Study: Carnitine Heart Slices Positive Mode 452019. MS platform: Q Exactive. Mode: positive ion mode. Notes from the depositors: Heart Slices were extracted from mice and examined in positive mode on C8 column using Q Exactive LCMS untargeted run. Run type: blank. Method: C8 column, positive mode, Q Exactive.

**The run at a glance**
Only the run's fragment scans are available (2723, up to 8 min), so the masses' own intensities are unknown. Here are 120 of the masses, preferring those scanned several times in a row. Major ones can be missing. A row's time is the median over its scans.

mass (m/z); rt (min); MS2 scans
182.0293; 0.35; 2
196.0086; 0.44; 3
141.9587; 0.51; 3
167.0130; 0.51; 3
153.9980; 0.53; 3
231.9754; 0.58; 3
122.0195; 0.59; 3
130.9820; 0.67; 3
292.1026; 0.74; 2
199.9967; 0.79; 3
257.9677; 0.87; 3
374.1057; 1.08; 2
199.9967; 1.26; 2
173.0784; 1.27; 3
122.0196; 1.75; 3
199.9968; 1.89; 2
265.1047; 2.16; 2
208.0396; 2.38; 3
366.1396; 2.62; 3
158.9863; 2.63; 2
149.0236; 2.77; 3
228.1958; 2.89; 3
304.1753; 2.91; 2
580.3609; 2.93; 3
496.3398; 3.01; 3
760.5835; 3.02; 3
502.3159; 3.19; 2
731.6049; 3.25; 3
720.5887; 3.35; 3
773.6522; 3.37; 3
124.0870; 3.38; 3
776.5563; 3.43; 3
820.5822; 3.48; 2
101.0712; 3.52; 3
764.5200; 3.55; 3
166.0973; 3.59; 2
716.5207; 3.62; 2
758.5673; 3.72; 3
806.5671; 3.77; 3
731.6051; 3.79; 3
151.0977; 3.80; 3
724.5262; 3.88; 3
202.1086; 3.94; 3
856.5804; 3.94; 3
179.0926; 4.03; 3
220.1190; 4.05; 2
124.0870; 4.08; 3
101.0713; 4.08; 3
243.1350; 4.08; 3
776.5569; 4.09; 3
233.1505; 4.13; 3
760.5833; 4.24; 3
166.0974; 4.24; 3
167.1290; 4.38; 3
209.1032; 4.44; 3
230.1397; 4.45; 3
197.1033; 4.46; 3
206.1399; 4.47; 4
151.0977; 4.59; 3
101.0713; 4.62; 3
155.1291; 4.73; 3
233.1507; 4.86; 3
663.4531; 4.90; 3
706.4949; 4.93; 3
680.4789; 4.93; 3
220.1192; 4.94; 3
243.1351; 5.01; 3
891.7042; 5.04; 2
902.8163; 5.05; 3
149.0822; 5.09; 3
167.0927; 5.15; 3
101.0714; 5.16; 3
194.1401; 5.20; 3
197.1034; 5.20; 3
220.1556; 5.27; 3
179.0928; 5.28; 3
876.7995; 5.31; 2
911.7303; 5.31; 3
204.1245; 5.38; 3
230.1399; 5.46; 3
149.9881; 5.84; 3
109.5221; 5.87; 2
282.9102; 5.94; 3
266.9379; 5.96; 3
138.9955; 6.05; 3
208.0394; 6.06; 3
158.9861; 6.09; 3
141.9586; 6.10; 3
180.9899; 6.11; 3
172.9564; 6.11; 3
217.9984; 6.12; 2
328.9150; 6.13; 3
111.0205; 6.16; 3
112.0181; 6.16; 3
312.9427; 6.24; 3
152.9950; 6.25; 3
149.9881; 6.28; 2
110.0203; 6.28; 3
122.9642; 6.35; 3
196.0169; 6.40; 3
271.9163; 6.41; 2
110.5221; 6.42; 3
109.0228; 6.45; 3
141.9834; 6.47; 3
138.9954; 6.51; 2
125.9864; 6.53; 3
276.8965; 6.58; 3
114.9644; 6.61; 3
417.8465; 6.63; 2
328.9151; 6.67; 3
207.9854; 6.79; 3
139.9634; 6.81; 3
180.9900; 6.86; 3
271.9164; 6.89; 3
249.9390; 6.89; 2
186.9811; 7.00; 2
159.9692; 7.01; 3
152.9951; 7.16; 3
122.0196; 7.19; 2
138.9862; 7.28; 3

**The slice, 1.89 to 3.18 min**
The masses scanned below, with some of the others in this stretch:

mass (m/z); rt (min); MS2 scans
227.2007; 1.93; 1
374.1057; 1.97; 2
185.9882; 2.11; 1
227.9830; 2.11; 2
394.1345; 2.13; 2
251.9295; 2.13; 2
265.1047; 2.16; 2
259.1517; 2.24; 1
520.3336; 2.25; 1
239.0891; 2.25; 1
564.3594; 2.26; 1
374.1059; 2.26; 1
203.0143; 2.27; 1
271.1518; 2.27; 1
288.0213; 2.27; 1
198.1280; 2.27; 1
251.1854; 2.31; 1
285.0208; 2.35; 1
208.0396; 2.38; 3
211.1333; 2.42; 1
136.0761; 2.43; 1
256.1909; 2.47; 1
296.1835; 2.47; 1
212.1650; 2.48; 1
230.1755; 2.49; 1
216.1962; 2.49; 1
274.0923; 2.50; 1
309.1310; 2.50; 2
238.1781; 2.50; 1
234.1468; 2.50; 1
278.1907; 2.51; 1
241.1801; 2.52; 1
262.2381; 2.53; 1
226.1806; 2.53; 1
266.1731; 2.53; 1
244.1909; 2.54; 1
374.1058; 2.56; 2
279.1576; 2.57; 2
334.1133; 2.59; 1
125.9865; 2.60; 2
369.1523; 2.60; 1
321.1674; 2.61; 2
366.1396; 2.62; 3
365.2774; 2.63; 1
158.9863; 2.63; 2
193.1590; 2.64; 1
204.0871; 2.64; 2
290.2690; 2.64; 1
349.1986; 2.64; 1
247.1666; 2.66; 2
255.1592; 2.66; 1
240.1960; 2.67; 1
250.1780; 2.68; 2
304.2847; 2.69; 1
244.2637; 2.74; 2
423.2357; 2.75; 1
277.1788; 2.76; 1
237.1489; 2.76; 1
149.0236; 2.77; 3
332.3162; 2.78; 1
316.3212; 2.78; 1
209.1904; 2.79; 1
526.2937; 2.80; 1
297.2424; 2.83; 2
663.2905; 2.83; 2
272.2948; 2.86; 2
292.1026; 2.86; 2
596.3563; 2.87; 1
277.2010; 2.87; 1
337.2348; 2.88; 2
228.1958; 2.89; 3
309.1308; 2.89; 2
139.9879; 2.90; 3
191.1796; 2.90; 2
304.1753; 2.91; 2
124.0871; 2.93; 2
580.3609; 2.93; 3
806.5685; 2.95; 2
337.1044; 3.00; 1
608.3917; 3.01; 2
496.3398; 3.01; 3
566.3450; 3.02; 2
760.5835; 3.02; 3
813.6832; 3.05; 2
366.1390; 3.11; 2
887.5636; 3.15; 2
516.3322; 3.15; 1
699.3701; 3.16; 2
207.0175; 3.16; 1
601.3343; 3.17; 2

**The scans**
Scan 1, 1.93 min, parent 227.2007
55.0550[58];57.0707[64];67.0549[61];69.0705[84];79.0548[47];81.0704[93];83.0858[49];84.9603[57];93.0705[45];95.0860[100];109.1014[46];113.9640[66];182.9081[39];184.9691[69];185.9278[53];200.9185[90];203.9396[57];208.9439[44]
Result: C14H27O2+; most likely C14H26O2 as [M+H]+. No structure assigned.
Peak assignments:
55.0550: C4H7+
57.0707: C4H9+
67.0549: C5H7+
69.0705: C5H9+
79.0548: C6H7+
81.0704: C6H9+
83.0858: C6H11+
93.0705: C7H9+
95.0860: C7H11+
109.1014: C8H13+

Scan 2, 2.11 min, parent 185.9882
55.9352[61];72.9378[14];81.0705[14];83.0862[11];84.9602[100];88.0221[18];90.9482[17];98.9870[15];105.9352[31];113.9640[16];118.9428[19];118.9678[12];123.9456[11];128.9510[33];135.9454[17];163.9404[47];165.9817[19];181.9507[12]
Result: Likely inorganic or metal-containing ion.

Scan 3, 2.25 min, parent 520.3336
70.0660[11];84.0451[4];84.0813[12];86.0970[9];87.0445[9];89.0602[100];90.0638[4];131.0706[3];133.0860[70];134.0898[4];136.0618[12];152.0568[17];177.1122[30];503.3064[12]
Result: Ion formula C22H50NO12+; adduct and structure open. Likely class: Organooxygen compounds.
Peak assignments:
87.0445: C4H7O2+
89.0602: C4H9O2+
133.0860: C6H13O3+
152.0568: C4H10NO5+
177.1122: C8H17O4+
503.3064: C22H47O12+ (loss of NH3)

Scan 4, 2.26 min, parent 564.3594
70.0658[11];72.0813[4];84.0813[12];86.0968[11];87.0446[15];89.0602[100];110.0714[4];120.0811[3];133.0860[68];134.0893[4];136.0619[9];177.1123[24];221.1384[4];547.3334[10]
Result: Ion formula C24H54NO13+; adduct and structure open.
Peak assignments:
87.0446: C4H7O2+
89.0602: C4H9O2+
133.0860: C6H13O3+
177.1123: C8H17O4+
547.3334: C24H51O13+ (loss of NH3)

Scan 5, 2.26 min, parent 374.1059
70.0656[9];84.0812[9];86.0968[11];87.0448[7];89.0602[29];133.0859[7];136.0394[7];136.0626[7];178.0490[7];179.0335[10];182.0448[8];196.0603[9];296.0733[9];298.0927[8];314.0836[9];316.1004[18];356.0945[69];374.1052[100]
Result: C13H21NNaO10+; most likely C13H21NO10 as [M+Na]+. No structure assigned.
Peak assignments:
70.0656: C4H8N+
84.0812: C5H10N+
86.0968: C5H12N+
87.0448: C4H7O2+
89.0602: C4H9O2+
133.0859: C6H13O3+
136.0394: C7H6NO2+
178.0490: C7H9NNaO3+
179.0335: C9H7O4+
182.0448: C8H8NO4+
196.0603: C9H10NO4+
298.0927: C13H16NO7+
316.1004: C11H19NNaO8+ (loss of C2H2O2)
356.0945: C13H19NNaO9+ (loss of H2O)
374.1052: C13H21NNaO10+ (precursor)
Ranked candidates for C13H21NO10 [M+Na]+:
7-O-Acetyl-N-acetylneuraminic acid, CC(=O)NC1C(O)CC(O)(C(=O)O)OC1C(OC(C)=O)C(O)CO (14%)
N-Acetyl-9-O-acetylneuraminic acid, CC(=O)NC1C(O)CC(O)(C(=O)O)OC1C(O)C(O)COC(C)=O (11%)
CC(=O)NC1C(O)CC(O)(C(=O)O)OC1C(O)C(CO)OC(C)=O (4%)
none of these (71%)

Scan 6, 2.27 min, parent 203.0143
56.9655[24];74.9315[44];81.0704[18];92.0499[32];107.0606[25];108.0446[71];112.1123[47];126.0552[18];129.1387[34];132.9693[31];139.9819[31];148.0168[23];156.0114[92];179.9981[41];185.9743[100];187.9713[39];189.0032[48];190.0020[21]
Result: Fragments with one fitting formula: 107.0606 C6H7N2+. Formula: undetermined. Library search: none.

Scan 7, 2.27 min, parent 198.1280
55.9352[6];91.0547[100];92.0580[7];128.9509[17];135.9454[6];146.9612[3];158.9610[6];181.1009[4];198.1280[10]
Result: Ion formula C14H16N+; adduct and structure open.
Peak assignments:
91.0547: C7H7+
198.1280: C14H16N+ (precursor)

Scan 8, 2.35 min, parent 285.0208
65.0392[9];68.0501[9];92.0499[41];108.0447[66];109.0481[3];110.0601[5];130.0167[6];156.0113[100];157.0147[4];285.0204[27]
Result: C10H9ClN4O2S, seen as [M+H]+. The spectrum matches Sulfachloropyridazine, Nc1ccc(S(=O)(=O)Nc2ccc(Cl)nn2)cc1 (MSI level 2).
Peak assignments:
65.0392: C5H5+
68.0501: C4H6N+
92.0499: C6H6N+ (piece *c1ccc(N)cc1)
108.0447: C6H6NO+
110.0601: C6H8NO+
130.0167: C4H5ClN3+ (piece *Nc1ccc(Cl)nn1)
156.0113: C6H6NO2S+ (piece *S(=O)(=O)c1ccc(N)cc1)
285.0204: C10H10ClN4O2S+ (precursor)

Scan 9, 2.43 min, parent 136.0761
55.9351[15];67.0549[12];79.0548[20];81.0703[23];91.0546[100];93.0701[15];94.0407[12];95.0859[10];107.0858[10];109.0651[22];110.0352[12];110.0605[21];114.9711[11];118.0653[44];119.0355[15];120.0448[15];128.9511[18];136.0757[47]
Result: Ion formula C8H10NO+; adduct and structure open.
Peak assignments:
67.0549: C5H7+ (loss of C3H3NO)
79.0548: C6H7+ (loss of C2H3NO)
81.0703: C6H9+ (loss of C2HNO)
91.0546: C7H7+ (loss of CH3NO)
93.0701: C7H9+ (loss of HNCO)
94.0407: C6H6O+•
109.0651: C7H9O+ (loss of HCN)
110.0605: C6H8NO+ (loss of C2H2)
118.0653: C8H8N+ (loss of H2O)
120.0448: C7H6NO+ (loss of CH4)
136.0757: C8H10NO+ (precursor)

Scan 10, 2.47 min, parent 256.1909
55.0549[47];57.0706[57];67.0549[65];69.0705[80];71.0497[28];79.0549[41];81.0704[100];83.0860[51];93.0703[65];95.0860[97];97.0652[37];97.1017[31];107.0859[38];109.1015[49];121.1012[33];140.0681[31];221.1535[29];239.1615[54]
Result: Ion formula C14H26NO3+; adduct and structure open.
Peak assignments:
55.0549: C4H7+
57.0706: C4H9+
67.0549: C5H7+
69.0705: C5H9+
71.0497: C4H7O+
79.0549: C6H7+
81.0704: C6H9+
83.0860: C6H11+
93.0703: C7H9+
95.0860: C7H11+
97.0652: C6H9O+
97.1017: C7H13+
107.0859: C8H11+
109.1015: C8H13+
121.1012: C9H13+
221.1535: C14H21O2+ (loss of H2O + NH3)

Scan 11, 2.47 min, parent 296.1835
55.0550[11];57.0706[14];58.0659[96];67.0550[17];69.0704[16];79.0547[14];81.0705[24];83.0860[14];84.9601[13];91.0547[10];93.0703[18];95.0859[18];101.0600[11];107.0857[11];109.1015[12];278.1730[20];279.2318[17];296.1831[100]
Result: Ion formula C14H27NNaO4+; adduct and structure open. Another ion of the same compound would help confirm this.
Peak assignments:
55.0550: C4H7+
57.0706: C4H9+
58.0659: C3H8N+
67.0550: C5H7+
69.0704: C5H9+
79.0547: C6H7+
81.0705: C6H9+
83.0860: C6H11+
91.0547: C7H7+
93.0703: C7H9+
95.0859: C7H11+
101.0600: C5H9O2+
107.0857: C8H11+
109.1015: C8H13+
278.1730: C14H25NNaO3+ (loss of H2O)
296.1831: C14H27NNaO4+ (precursor)

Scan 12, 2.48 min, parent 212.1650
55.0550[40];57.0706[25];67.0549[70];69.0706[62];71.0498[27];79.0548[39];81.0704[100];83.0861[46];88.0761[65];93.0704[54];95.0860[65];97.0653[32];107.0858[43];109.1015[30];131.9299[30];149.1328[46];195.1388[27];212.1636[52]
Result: Precursor loses NH3 to 195.1388. Ranked ion formulas (unconfirmed): C12H22NO2+ 0.85. Assuming C12H22NO2+: assigned ions: 195.1388 C12H19O2+, 149.1328 C11H17+, 109.1015 C8H13+, 107.0858 C8H11+, 97.0653 C6H9O+, 95.0860 C7H11+, 93.0704 C7H9+, 88.0761 C4H10NO+, 83.0861 C6H11+, 81.0704 C6H9+, 79.0548 C6H7+, 71.0498 C4H7O+, 69.0706 C5H9+, 67.0549 C5H7+, 57.0706 C4H9+, 55.0550 C4H7+. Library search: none.

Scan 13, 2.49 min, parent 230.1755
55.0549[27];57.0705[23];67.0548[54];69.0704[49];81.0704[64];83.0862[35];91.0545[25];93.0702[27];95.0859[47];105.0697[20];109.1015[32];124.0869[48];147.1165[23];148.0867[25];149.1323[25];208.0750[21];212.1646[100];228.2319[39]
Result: Ion formula C12H24NO3+; adduct and structure open.
Peak assignments:
55.0549: C4H7+
57.0705: C4H9+
67.0548: C5H7+
69.0704: C5H9+
81.0704: C6H9+
83.0862: C6H11+
91.0545: C7H7+
93.0702: C7H9+
95.0859: C7H11+
105.0697: C8H9+
109.1015: C8H13+
147.1165: C11H15+
149.1323: C11H17+
212.1646: C12H22NO2+ (loss of H2O)

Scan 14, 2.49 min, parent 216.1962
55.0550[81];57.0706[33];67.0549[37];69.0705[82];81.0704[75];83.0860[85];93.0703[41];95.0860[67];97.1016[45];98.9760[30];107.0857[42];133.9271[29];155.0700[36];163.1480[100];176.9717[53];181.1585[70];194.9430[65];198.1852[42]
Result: Ion formula C12H26NO2+; adduct and structure open.
Peak assignments:
55.0550: C4H7+
57.0706: C4H9+
67.0549: C5H7+
69.0705: C5H9+
81.0704: C6H9+
83.0860: C6H11+
93.0703: C7H9+
95.0860: C7H11+
97.1016: C7H13+
107.0857: C8H11+
163.1480: C12H19+ (loss of 2 H2O + NH3)
181.1585: C12H21O+ (loss of H2O + NH3)
198.1852: C12H24NO+ (loss of H2O)
Ranked candidates for C12H25NO2 [M+H]+:
12-hydroxydodecanamide, NC(=O)CCCCCCCCCCCO (15%)
3-hydroxydodecanamide, CCCCCCCCCC(O)CC(N)=O (7%)
none of these (78%)

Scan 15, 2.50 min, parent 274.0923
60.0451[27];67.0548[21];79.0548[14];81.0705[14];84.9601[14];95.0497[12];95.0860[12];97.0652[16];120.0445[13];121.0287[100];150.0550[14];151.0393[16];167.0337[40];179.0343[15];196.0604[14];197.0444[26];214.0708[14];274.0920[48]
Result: Ion formula C11H16NO7+; adduct and structure open. Likely class: Organooxygen compounds.
Peak assignments:
60.0451: C2H6NO+
67.0548: C5H7+
79.0548: C6H7+
81.0705: C6H9+
95.0497: C6H7O+
95.0860: C7H11+
97.0652: C6H9O+
120.0445: C7H6NO+
121.0287: C7H5O2+
150.0550: C8H8NO2+
151.0393: C8H7O3+
167.0337: C8H7O4+
179.0343: C9H7O4+
196.0604: C9H10NO4+ (loss of C2H6O3)
197.0444: C9H9O5+ (loss of C2H7NO2)
214.0708: C9H12NO5+ (loss of C2H4O2)
274.0920: C11H16NO7+ (precursor)

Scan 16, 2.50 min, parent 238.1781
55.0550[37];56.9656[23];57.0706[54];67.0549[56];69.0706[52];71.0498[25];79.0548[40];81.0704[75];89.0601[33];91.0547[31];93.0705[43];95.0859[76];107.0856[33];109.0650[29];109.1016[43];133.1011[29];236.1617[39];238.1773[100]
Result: Ion formula C12H25NNaO2+; adduct and structure open. Another ion of the same compound would help confirm this.
Peak assignments:
55.0550: C4H7+
57.0706: C4H9+
67.0549: C5H7+
69.0706: C5H9+
71.0498: C4H7O+
79.0548: C6H7+
81.0704: C6H9+
91.0547: C7H7+
93.0705: C7H9+
95.0859: C7H11+
107.0856: C8H11+
109.0650: C7H9O+
109.1016: C8H13+
133.1011: C10H13+
238.1773: C12H25NNaO2+ (precursor)

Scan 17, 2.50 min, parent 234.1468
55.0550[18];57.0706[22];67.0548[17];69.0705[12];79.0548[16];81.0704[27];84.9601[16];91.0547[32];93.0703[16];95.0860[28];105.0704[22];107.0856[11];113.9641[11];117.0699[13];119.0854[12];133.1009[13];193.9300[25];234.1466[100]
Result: Ion formula C12H21NNaO2+; adduct and structure open. Another ion of the same compound would help confirm this.
Peak assignments:
55.0550: C4H7+
57.0706: C4H9+
67.0548: C5H7+
69.0705: C5H9+
79.0548: C6H7+
81.0704: C6H9+
91.0547: C7H7+
93.0703: C7H9+
95.0860: C7H11+
105.0704: C8H9+
107.0856: C8H11+
117.0699: C9H9+
119.0854: C9H11+
133.1009: C10H13+
234.1466: C12H21NNaO2+ (precursor)

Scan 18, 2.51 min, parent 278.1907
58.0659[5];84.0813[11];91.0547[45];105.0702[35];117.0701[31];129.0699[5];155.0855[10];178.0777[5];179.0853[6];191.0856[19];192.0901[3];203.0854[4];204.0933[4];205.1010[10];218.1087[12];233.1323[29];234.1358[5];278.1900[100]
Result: C20H23N, seen as [M+H]+. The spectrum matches Amitriptyline, CN(C)CCC=C1c2ccccc2CCc2ccccc21 (MSI level 2). Isomers are not excluded.
Peak assignments:
58.0659: C3H8N+ dimethyliminium
84.0813: C5H10N+
91.0547: C7H7+ benzyl/tropylium
105.0702: C8H9+
117.0701: C9H9+
129.0699: C10H9+
155.0855: C12H11+
178.0777: C14H10+•
179.0853: C14H11+ (loss of C6H13N)
191.0856: C15H11+ (loss of C5H13N)
205.1010: C16H13+ (piece *C=C1c2ccccc2CCc2ccccc21)
218.1087: C17H14+•
233.1323: C18H17+ (loss of C2H7N)
278.1900: C20H24N+ (precursor)

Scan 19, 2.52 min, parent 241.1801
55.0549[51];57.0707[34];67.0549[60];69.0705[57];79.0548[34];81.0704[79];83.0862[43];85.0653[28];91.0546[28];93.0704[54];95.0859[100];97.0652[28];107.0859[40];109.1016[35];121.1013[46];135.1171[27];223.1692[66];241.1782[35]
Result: Ion formula C14H25O3+; adduct and structure open.
Peak assignments:
55.0549: C4H7+
57.0707: C4H9+
67.0549: C5H7+
69.0705: C5H9+
79.0548: C6H7+
81.0704: C6H9+
83.0862: C6H11+
85.0653: C5H9O+
91.0546: C7H7+
93.0704: C7H9+
95.0859: C7H11+
97.0652: C6H9O+
107.0859: C8H11+
109.1016: C8H13+
121.1013: C9H13+
135.1171: C10H15+
223.1692: C14H23O2+ (loss of H2O)
241.1782: C14H25O3+ (precursor)

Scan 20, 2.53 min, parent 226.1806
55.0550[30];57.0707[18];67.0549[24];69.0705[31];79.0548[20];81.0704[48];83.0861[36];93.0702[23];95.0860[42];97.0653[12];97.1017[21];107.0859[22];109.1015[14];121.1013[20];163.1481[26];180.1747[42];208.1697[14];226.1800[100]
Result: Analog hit: FA 13:1;O2 | [M+H-H2O]+ | delta -0.9840 | +HN -O. Ion formula C13H24NO2+. Likely change: O replaced by NH (such as acid to amide). The scaffold is a hypothesis.
Peak assignments:
55.0550: C4H7+
57.0707: C4H9+
67.0549: C5H7+
69.0705: C5H9+
79.0548: C6H7+
81.0704: C6H9+
83.0861: C6H11+
93.0702: C7H9+
95.0860: C7H11+
97.0653: C6H9O+
97.1017: C7H13+
107.0859: C8H11+
109.1015: C8H13+
121.1013: C9H13+
163.1481: C12H19+ (loss of CH5NO2)
180.1747: C12H22N+ (loss of CH2O2)
226.1800: C13H24NO2+ (precursor)

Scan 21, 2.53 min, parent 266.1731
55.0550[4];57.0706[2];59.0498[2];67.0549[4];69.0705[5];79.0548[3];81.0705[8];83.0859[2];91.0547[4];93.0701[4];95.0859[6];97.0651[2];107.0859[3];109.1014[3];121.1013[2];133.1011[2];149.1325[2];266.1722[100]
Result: Ion formula C13H25NNaO3+; adduct and structure open. Another ion of the same compound would help confirm this.
Peak assignments:
55.0550: C4H7+
57.0706: C4H9+
59.0498: C3H7O+
67.0549: C5H7+
69.0705: C5H9+
79.0548: C6H7+
81.0705: C6H9+
83.0859: C6H11+
91.0547: C7H7+
93.0701: C7H9+
95.0859: C7H11+
97.0651: C6H9O+
107.0859: C8H11+
109.1014: C8H13+
121.1013: C9H13+
133.1011: C10H13+
149.1325: C11H17+
266.1722: C13H25NNaO3+ (precursor)

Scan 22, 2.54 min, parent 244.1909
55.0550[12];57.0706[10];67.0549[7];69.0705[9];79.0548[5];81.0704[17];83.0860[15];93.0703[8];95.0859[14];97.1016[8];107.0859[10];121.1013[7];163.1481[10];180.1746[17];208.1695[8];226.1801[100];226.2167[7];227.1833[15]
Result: C13H26NO3+; most likely C13H25NO3 as [M+H]+. No structure assigned.
Peak assignments:
55.0550: C4H7+
57.0706: C4H9+
67.0549: C5H7+
69.0705: C5H9+
79.0548: C6H7+
81.0704: C6H9+
83.0860: C6H11+
93.0703: C7H9+
95.0859: C7H11+
97.1016: C7H13+
107.0859: C8H11+
121.1013: C9H13+
163.1481: C12H19+
180.1746: C12H22N+ (loss of CH2O2 + H2O)
208.1695: C13H22NO+ (loss of 2 H2O)
226.1801: C13H24NO2+ (loss of H2O)
Ranked candidates for C13H25NO3 [M+H]+:
13-amino-13-oxotridecanoic acid, NC(=O)CCCCCCCCCCCC(=O)O (in silico) (21%)
none of these (79%)

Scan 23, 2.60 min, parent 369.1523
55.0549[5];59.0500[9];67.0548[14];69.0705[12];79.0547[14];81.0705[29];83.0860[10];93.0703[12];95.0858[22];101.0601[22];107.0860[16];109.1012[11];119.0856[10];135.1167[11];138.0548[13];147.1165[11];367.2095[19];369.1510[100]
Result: Fragments with one fitting formula: 147.1165 C11H15+, 135.1167 C10H15+, 119.0856 C9H11+, 109.1012 C8H13+, 107.0860 C8H11+, 101.0601 C5H9O2+, 95.0858 C7H11+, 93.0703 C7H9+, 83.0860 C6H11+, 81.0705 C6H9+, 79.0547 C6H7+, 69.0705 C5H9+, 67.0548 C5H7+, 59.0500 C3H7O+, 55.0549 C4H7+. Formula: undetermined. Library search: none.

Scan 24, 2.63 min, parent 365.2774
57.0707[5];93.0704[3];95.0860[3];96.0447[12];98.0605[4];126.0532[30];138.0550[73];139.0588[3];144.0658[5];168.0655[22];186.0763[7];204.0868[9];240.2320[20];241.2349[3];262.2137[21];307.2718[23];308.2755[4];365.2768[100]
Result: Lauramidopropyl betaine, CCCCCCCCCCCC(=O)NCCC[N+](C)(C)CC(=O)[O-] or a close isomer (C19H38N2O3, [M+Na]+).
Peak assignments:
57.0707: C4H9+
95.0860: C7H11+
96.0447: C5H6NO+
98.0605: C5H8NO+
126.0532: C4H9NNaO2+
138.0550: C7H8NO2+
144.0658: C6H10NO3+
240.2320: C15H30NO+
262.2137: C15H29NNaO+
307.2718: C17H36N2NaO+ (loss of C2H2O2)
365.2768: C19H38N2NaO3+ (precursor)

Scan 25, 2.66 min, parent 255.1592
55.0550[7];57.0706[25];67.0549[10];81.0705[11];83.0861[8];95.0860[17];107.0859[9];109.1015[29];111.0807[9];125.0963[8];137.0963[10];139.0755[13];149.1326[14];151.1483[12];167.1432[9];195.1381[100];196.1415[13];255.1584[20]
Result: Ion formula C14H23O4+; adduct and structure open.
Peak assignments:
55.0550: C4H7+
57.0706: C4H9+
67.0549: C5H7+
81.0705: C6H9+
83.0861: C6H11+
95.0860: C7H11+
107.0859: C8H11+
109.1015: C8H13+
111.0807: C7H11O+
125.0963: C8H13O+
137.0963: C9H13O+
139.0755: C8H11O2+
149.1326: C11H17+
151.1483: C11H19+
167.1432: C11H19O+ (loss of C3H4O3)
195.1381: C12H19O2+ (loss of C2H4O2)
255.1584: C14H23O4+ (precursor)

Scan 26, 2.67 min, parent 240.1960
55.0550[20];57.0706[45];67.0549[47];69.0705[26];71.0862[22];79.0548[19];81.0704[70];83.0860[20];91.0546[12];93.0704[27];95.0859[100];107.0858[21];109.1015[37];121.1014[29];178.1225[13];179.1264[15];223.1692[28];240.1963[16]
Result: Ion formula C14H26NO2+; adduct and structure open.
Peak assignments:
55.0550: C4H7+
57.0706: C4H9+
67.0549: C5H7+
69.0705: C5H9+
71.0862: C5H11+
79.0548: C6H7+
81.0704: C6H9+
83.0860: C6H11+
91.0546: C7H7+
93.0704: C7H9+
95.0859: C7H11+
107.0858: C8H11+
109.1015: C8H13+
121.1014: C9H13+
178.1225: C11H16NO+
223.1692: C14H23O2+ (loss of NH3)
240.1963: C14H26NO2+ (precursor)

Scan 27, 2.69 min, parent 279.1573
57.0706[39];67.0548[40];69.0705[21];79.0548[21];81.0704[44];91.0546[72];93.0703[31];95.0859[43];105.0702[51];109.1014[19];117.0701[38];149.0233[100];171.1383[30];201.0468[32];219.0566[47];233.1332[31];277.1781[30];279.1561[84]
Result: Fragments with one fitting formula: 109.1014 C8H13+, 95.0859 C7H11+, 93.0703 C7H9+, 81.0704 C6H9+, 79.0548 C6H7+, 69.0705 C5H9+, 67.0548 C5H7+, 57.0706 C4H9+. Formula: undetermined. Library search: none.

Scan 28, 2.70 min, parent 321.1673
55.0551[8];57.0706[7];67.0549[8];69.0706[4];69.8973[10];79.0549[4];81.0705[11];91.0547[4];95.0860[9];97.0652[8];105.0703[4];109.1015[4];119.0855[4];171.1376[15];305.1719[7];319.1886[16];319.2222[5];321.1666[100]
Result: Fragments with one fitting formula: 119.0855 C9H11+, 109.1015 C8H13+, 105.0703 C8H9+, 97.0652 C6H9O+, 95.0860 C7H11+, 91.0547 C7H7+, 81.0705 C6H9+, 79.0549 C6H7+, 69.0706 C5H9+, 67.0549 C5H7+, 57.0706 C4H9+, 55.0551 C4H7+. Formula: undetermined. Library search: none.

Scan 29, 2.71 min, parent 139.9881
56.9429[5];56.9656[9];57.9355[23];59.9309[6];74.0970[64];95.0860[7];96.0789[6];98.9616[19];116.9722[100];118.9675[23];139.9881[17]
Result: Likely inorganic or metal-containing ion.

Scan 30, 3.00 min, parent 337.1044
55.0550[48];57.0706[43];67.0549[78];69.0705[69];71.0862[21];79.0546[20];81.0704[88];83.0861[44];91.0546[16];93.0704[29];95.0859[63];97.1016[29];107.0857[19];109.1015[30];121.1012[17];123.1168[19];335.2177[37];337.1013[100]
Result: C18H18NaO5+; most likely C18H18O5 as [M+Na]+. No structure assigned.
Peak assignments:
55.0550: C4H7+
57.0706: C4H9+
67.0549: C5H7+
69.0705: C5H9+
71.0862: C5H11+
79.0546: C6H7+
81.0704: C6H9+
83.0861: C6H11+
91.0546: C7H7+
93.0704: C7H9+
95.0859: C7H11+
97.1016: C7H13+
107.0857: C8H11+
109.1015: C8H13+
121.1012: C9H13+

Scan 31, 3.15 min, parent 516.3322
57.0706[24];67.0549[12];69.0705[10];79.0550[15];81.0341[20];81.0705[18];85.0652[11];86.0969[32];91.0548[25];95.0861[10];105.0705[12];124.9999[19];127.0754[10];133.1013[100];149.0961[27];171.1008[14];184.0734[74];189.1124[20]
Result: Ranked ion formulas (unconfirmed): C30H46NO6+ 0.86. Assuming C30H46NO6+: fragment formulas: 189.1124 C9H17O4+, 149.0961 C10H13O+, 133.1013 C10H13+, 127.0754 C7H11O2+, 105.0705 C8H9+, 95.0861 C7H11+, 91.0548 C7H7+, 86.0969 C5H12N+, 85.0652 C5H9O+, 81.0705 C6H9+, 81.0341 C5H5O+, 79.0550 C6H7+, 69.0705 C5H9+, 67.0549 C5H7+, 57.0706 C4H9+. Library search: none.

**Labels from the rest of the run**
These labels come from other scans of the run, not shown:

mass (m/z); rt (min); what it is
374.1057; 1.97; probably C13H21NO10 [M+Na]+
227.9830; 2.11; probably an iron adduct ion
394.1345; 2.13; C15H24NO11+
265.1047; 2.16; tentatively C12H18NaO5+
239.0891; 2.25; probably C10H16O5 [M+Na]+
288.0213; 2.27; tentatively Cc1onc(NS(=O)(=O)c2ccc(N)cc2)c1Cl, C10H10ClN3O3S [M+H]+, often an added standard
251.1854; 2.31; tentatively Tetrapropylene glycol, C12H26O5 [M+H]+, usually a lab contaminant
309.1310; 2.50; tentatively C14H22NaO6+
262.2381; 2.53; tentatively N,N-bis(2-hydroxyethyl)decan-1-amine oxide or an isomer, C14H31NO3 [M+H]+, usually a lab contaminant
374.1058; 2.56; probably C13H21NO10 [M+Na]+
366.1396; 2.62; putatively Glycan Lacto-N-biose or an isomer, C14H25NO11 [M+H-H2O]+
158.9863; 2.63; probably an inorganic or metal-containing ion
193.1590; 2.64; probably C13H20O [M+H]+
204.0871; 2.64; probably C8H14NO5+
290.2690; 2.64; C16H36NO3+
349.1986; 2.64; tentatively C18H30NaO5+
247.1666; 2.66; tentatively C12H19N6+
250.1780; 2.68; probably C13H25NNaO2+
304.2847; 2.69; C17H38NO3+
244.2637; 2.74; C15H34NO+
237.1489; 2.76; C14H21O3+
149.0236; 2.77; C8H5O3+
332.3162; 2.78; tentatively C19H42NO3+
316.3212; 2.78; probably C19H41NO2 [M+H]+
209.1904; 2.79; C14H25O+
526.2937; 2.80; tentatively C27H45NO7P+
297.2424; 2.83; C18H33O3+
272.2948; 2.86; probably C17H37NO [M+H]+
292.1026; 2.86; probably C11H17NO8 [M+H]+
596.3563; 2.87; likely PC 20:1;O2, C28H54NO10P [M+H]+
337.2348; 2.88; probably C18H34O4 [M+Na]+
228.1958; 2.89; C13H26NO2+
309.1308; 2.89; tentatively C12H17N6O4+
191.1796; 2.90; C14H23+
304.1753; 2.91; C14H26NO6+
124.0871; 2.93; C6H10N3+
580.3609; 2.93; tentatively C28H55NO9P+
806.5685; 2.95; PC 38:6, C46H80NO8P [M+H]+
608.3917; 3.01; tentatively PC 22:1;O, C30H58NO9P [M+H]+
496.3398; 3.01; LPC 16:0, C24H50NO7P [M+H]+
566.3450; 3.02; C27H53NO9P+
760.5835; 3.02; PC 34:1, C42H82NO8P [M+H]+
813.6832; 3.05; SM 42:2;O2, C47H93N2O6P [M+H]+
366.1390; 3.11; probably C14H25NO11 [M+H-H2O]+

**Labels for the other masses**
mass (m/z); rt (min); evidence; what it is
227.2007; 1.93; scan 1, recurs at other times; probably C14H26O2 [M+H]+ (perhaps background, or a peak's tail)
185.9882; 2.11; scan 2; probably an inorganic or metal-containing ion
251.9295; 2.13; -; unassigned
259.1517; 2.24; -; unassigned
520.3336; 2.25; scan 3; C22H50NO12+
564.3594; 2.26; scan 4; C24H54NO13+
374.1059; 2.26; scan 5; probably C13H21NO10 [M+Na]+
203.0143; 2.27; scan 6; unassigned
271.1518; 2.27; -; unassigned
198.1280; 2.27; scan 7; C14H16N+
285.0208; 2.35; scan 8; putatively Sulfachloropyridazine, C10H9ClN4O2S [M+H]+, often an added standard
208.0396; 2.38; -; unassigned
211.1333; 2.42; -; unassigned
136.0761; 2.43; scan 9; C8H10NO+
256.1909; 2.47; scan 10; C14H26NO3+
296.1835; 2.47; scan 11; probably C14H27NNaO4+
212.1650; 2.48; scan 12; unassigned
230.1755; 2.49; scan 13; C12H24NO3+
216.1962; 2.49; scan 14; C12H26NO2+
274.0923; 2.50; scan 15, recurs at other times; C11H16NO7+ (perhaps background, or a peak's tail)
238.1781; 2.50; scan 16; probably C12H25NNaO2+
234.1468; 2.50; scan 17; probably C12H21NNaO2+
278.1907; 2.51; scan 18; putatively Amitriptyline, C20H23N [M+H]+
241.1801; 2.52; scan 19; C14H25O3+
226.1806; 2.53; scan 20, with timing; probably [M+H-H2O]+ of the molecule that gives 244.1909 (C13H25NO3)
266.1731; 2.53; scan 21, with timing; probably [M+Na]+ of the molecule that gives 244.1909 (C13H25NO3)
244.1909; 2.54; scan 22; probably C13H25NO3 [M+H]+
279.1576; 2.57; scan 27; unassigned
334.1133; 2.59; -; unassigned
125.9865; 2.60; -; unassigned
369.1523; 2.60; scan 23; unassigned
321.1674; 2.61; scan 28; unassigned
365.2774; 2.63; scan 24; Lauramidopropyl betaine or an isomer, C19H38N2O3 [M+Na]+, usually a lab contaminant
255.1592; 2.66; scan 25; C14H23O4+
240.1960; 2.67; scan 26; C14H26NO2+
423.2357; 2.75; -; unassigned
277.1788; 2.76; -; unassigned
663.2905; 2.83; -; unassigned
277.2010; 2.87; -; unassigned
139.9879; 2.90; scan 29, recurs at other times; probably an inorganic or metal-containing ion (perhaps background, or a peak's tail)
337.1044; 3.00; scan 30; probably C18H18O5 [M+Na]+
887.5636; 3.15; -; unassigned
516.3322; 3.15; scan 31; unassigned
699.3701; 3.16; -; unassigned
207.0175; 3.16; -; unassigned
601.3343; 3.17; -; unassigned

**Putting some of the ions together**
- At 2.54 min, 3 masses probably come from one molecule, C13H25NO3: 244.1909 [M+H]+, 266.1731 [M+Na]+ and 226.1806 [M+H-H2O]+.